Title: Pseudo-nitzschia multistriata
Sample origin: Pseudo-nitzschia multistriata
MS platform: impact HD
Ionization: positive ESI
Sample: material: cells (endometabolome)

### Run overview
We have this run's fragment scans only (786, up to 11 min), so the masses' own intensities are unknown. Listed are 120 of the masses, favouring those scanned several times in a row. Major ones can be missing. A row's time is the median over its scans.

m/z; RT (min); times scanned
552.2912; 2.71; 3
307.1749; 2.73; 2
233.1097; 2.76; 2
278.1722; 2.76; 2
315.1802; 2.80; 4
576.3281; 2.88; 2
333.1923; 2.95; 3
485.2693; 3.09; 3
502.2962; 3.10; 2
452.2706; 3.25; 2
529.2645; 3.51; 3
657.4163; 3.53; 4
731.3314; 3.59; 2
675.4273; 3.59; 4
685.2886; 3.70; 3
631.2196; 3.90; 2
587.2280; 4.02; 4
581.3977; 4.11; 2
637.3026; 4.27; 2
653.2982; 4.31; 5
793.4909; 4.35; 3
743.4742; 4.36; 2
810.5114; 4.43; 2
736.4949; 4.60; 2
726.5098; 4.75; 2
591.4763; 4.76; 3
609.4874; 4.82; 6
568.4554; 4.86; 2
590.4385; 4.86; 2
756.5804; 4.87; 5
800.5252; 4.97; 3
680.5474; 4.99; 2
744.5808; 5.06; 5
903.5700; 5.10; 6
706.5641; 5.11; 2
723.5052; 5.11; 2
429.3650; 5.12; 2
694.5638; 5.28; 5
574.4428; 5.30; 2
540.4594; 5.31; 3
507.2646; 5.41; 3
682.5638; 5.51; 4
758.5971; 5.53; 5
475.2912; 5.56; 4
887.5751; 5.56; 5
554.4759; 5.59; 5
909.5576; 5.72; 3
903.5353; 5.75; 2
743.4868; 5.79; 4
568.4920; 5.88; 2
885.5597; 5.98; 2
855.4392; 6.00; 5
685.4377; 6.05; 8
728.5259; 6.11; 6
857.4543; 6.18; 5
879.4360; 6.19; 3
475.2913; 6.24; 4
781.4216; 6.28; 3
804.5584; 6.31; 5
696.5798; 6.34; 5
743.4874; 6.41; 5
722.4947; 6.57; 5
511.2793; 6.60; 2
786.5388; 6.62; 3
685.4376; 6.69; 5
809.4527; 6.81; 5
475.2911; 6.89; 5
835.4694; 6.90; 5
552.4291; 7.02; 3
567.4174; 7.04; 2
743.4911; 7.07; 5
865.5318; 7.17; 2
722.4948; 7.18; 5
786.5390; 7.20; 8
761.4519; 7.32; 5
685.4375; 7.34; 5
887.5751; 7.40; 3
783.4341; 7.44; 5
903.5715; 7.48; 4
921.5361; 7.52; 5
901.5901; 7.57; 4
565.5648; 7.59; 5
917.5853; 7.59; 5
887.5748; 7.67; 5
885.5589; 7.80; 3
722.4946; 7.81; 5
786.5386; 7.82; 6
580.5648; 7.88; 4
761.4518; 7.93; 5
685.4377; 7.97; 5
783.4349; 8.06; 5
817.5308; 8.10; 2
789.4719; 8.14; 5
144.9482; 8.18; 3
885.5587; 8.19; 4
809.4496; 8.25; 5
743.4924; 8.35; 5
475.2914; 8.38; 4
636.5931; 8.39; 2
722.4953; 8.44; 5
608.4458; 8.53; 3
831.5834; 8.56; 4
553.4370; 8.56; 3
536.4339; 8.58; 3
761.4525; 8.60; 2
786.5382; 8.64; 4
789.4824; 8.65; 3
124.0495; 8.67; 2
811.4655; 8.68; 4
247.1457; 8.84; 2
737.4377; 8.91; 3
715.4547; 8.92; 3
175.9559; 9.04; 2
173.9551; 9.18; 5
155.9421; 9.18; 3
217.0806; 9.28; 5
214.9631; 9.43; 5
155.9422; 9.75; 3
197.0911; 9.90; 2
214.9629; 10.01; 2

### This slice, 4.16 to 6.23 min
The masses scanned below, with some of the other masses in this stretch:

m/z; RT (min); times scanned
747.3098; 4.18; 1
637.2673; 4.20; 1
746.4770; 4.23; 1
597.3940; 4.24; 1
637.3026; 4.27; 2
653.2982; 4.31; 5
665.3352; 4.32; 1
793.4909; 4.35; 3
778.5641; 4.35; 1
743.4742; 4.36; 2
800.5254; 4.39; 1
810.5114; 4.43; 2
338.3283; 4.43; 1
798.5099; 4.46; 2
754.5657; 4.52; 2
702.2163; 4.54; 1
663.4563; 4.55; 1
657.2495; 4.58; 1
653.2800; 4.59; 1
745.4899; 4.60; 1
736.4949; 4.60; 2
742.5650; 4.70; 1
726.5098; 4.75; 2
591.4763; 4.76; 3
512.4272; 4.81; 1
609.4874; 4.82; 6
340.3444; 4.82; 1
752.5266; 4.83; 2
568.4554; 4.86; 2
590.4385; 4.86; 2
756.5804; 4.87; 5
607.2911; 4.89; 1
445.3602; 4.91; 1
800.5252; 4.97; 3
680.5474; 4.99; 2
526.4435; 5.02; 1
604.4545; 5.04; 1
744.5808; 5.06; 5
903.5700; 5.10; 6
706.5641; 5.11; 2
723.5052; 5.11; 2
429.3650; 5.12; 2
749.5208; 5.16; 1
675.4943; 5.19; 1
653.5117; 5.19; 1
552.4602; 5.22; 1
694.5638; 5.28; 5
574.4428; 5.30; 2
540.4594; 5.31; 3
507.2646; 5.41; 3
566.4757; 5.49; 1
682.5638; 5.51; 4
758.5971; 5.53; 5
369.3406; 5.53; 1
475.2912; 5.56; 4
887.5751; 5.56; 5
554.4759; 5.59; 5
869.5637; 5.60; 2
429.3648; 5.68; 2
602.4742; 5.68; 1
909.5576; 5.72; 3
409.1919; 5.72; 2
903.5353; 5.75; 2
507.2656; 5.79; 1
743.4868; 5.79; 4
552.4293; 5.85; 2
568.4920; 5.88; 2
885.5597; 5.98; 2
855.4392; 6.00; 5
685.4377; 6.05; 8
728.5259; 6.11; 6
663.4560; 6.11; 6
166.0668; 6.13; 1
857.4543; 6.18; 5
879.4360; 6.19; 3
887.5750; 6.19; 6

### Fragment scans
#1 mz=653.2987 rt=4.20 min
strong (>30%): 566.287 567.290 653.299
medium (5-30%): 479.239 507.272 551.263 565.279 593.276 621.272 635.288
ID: Likely formula C37H40N4O7 ([M+H]+, ion C37H41N4O7+).

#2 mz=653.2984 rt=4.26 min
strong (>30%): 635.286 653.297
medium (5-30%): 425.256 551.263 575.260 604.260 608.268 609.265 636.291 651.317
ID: Likely formula C37H40N4O7 ([M+H]+, ion C37H41N4O7+).

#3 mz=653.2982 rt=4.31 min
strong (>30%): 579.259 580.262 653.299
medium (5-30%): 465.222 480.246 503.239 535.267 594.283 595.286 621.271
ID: Likely formula C37H40N4O7 ([M+H]+, ion C37H41N4O7+).
Assigned peaks: 465.222: C35H29O+ | 579.259: C34H35N4O5+ | 594.283: C35H38N4O5+• | 621.271: C36H37N4O6+ | 653.299: precursor
Candidates for C37H40N4O7 [M+H]+, with the chance of each: C=Cc1c2[nH]c(c1C)C=C1N=C(C(=C(O)C(=O)OC)C3=NC(=CC4=NC(=C2)C(C)=C4CC)C(C)=C3C(=O)OC)C(CCC(=O)OC)C1C, p=0.13 | something else, p=0.87

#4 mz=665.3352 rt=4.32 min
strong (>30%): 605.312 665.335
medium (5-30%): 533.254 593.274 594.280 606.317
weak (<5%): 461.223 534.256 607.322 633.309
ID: Tentative composition C39H45N4O6+.

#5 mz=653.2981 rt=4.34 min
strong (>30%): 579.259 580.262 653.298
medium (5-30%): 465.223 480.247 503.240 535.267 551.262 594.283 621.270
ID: Likely formula C37H40N4O7 ([M+H]+, ion C37H41N4O7+).
Assigned peaks: 465.223: C35H29O+ | 579.259: C34H35N4O5+ | 594.283: C35H38N4O5+• | 621.270: C36H37N4O6+ | 653.298: precursor
Candidates for C37H40N4O7 [M+H]+, with the chance of each: C=Cc1c2[nH]c(c1C)C=C1N=C(C(=C(O)C(=O)OC)C3=NC(=CC4=NC(=C2)C(C)=C4CC)C(C)=C3C(=O)OC)C(CCC(=O)OC)C1C, p=0.13 | something else, p=0.87

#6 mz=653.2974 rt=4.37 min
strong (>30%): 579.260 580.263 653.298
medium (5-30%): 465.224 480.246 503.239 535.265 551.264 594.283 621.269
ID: Likely formula C37H40N4O7 ([M+H]+, ion C37H41N4O7+).
Assigned peaks: 551.264: C33H35N4O4+ | 579.260: C34H35N4O5+ | 594.283: C35H38N4O5+• | 621.269: C36H37N4O6+ | 653.298: precursor
Candidates for C37H40N4O7 [M+H]+, with the chance of each: C=Cc1c2[nH]c(c1C)C=C1N=C(C(=C(O)C(=O)OC)C3=NC(=CC4=NC(=C2)C(C)=C4CC)C(C)=C3C(=O)OC)C(CCC(=O)OC)C1C, p=0.13 | something else, p=0.87

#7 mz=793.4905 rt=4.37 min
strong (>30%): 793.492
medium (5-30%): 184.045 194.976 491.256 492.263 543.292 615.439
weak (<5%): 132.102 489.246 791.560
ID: Fragments with one fitting formula: 132.102 C6H14NO2+. No formula scored well. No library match.

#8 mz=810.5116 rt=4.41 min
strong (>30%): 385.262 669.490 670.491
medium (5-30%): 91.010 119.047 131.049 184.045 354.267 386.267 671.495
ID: Fragments are those of a phosphatidylethanolamine. Mass fits PE 42:11, C47H72NO8P, as [M+H]+.
Assigned peaks: 131.049: C9H7O+ | 385.262: C24H35NO3+• | 669.490: C45H65O4+

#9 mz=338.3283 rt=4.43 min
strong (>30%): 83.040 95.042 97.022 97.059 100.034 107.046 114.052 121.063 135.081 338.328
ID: No formula scored well. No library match.

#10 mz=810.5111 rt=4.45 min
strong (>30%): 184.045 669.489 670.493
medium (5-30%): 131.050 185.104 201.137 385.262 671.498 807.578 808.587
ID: [M+H]+ of PE 42:11, C47H72NO8P (rule-based lipid annotation).
Assigned peaks: 385.262: C24H35NO3+• | 669.489: C45H65O4+

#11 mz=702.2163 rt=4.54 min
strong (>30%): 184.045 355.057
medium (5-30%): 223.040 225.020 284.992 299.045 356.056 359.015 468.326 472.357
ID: Candidate ion formulas, none certain: C33H40N3O10S2+, score 0.10. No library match.

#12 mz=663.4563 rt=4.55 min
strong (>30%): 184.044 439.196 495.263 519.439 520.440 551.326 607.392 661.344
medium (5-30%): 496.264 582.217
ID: Tentative composition C42H64O4P+. The call may need more than this one scan.

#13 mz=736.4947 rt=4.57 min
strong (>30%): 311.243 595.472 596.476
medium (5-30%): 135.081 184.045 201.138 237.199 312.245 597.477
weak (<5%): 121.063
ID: Level 3: PE 36:6 | C41H70NO8P | [M+H]+.
Assigned peaks: 595.472: C39H63O4+

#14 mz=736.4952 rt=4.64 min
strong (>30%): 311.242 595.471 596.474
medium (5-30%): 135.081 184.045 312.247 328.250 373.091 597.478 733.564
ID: phosphatidylethanolamine; PE 36:6; C41H70NO8P; [M+H]+.
Assigned peaks: 135.081: C9H11O+ | 595.471: C39H63O4+

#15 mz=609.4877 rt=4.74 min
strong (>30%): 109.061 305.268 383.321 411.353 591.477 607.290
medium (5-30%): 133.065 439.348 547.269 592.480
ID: Mass differences fit H2O to 591.477. No formula scored well. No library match.

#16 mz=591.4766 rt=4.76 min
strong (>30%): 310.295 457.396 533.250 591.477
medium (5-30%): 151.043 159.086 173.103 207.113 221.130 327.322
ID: No formula scored well. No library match.

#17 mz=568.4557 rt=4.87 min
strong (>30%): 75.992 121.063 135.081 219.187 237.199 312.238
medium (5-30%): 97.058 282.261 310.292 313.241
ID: Fragments with one fitting formula: 135.081 C9H11O+. No formula scored well. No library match.

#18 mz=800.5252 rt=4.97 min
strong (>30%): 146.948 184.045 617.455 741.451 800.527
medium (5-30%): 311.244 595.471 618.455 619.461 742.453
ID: Tentative composition C44H76NNaO8P+. Class: Glycerophospholipids.
Assigned peaks: 146.948: C3O5P+

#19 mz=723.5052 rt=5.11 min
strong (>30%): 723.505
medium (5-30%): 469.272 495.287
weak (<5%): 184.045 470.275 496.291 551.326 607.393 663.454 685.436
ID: Tentative composition C39H72NaO10+. This scan alone may not settle the call.

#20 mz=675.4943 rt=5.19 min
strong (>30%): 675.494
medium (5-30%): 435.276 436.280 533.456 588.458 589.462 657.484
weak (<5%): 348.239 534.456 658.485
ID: The ion is C37H68N2NaO7+.

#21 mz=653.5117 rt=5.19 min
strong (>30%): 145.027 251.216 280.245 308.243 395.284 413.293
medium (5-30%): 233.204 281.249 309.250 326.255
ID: The ion is C37H69N2O7+. This ion alone may not settle the call. Some main peaks are unassigned, so the spectrum may be mixed.

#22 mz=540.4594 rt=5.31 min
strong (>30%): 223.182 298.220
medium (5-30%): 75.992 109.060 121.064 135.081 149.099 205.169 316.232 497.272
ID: Fragments with one fitting formula: 135.081 C9H11O+. No formula scored well. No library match.

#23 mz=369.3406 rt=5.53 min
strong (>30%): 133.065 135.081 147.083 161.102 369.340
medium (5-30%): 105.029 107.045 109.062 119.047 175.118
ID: No formula scored well. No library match.

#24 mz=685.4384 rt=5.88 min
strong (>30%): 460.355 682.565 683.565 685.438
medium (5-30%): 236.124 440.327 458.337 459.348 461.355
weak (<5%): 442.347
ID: Tentative composition C42H63NaO4P+. This ion alone may not settle the call.

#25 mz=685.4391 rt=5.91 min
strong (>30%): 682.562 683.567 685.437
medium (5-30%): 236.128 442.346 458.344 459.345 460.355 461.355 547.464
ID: Tentative composition C42H63NaO4P+. This ion alone may not settle the call.

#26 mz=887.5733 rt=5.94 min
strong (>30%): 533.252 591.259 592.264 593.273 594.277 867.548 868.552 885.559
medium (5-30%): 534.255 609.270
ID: The ion is C55H75N4O6+. This scan alone may not settle the call.

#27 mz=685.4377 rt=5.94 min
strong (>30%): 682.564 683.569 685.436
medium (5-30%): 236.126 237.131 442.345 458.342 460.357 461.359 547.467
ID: The ion is C42H63NaO4P+. This ion alone may not settle the call.

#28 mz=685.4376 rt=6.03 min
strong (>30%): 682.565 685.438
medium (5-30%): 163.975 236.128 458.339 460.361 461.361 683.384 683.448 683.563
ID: The ion is C42H63NaO4P+. This ion alone may not settle the call.

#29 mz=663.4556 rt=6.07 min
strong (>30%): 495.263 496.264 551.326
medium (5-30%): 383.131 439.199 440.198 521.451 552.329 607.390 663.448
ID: The ion is C42H64O4P+. This scan alone may not settle the call.

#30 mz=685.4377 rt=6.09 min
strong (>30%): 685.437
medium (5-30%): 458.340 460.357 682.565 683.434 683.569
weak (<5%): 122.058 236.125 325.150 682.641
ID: The ion is C42H63NaO4P+. This ion alone may not settle the call.

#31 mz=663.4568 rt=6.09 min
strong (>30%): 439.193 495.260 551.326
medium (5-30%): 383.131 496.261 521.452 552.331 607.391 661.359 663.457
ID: The ion is C42H64O4P+. This scan alone may not settle the call. Some main peaks are unassigned, so the spectrum may be mixed.

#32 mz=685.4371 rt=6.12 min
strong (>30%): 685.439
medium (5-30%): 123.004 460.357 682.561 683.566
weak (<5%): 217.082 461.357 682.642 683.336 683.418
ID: Tentative composition C42H63NaO4P+. This ion alone may not settle the call.

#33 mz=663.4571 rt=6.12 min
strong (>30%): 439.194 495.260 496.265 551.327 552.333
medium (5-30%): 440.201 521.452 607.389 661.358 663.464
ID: The ion is C42H64O4P+. This scan alone may not settle the call. Some main peaks are unassigned, so the spectrum may be mixed.

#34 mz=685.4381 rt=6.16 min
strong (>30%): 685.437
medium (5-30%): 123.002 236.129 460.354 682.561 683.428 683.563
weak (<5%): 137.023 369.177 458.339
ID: Tentative composition C42H63NaO4P+. This ion alone may not settle the call.

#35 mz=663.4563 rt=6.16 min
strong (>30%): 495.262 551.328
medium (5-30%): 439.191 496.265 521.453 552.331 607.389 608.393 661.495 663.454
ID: The ion is C42H64O4P+. This scan alone may not settle the call.

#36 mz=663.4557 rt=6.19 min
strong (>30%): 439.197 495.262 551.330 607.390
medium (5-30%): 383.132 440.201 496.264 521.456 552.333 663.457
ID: The ion is C42H64O4P+. This scan alone may not settle the call.

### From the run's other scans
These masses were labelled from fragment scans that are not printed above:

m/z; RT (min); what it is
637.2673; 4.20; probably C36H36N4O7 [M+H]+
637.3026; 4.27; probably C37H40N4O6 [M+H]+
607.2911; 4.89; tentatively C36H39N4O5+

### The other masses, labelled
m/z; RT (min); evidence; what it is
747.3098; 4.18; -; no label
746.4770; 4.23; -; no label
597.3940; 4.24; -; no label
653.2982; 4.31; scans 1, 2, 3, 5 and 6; probably C37H40N4O7 [M+H]+
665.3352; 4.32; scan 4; tentatively C39H45N4O6+
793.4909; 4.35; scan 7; no label
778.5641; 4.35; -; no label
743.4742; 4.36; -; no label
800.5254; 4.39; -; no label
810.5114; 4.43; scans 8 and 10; PE 42:11, C47H72NO8P [M+H]+
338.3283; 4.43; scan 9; no label
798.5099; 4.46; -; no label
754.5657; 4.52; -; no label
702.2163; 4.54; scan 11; no label
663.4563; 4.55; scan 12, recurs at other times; tentatively C42H64O4P+ (perhaps background, or a peak's tail)
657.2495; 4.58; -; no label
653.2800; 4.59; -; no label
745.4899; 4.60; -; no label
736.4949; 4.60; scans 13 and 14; PE 36:6, C41H70NO8P [M+H]+
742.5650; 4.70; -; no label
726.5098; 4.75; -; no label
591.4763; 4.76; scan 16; no label
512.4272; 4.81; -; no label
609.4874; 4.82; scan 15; no label
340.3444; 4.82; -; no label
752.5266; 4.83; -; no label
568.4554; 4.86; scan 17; no label
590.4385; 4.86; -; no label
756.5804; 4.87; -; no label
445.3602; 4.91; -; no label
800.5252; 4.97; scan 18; tentatively C44H76NNaO8P+
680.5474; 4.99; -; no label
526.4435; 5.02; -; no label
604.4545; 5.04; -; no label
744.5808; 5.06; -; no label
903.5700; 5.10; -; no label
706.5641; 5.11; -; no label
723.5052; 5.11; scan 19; tentatively C39H72NaO10+
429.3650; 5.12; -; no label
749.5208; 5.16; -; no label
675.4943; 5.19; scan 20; probably C37H68N2NaO7+
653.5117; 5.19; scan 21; probably C37H69N2O7+ (the spectrum may be mixed)
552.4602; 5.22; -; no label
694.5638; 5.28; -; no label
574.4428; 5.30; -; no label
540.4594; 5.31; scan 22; no label
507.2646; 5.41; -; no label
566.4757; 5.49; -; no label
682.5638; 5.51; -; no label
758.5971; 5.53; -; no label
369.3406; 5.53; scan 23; no label
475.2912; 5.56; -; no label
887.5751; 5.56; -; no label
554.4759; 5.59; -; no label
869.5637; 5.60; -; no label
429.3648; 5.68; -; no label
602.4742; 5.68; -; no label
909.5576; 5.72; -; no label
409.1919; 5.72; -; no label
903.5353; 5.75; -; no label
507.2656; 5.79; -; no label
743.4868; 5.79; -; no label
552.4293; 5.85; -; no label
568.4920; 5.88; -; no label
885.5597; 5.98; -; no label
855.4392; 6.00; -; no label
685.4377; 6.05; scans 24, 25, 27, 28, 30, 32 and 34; tentatively C42H63NaO4P+
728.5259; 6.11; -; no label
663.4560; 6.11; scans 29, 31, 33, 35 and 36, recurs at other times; probably C42H64O4P+ (perhaps background, or a peak's tail)
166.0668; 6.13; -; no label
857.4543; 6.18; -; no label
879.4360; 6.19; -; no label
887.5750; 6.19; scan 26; probably C55H75N4O6+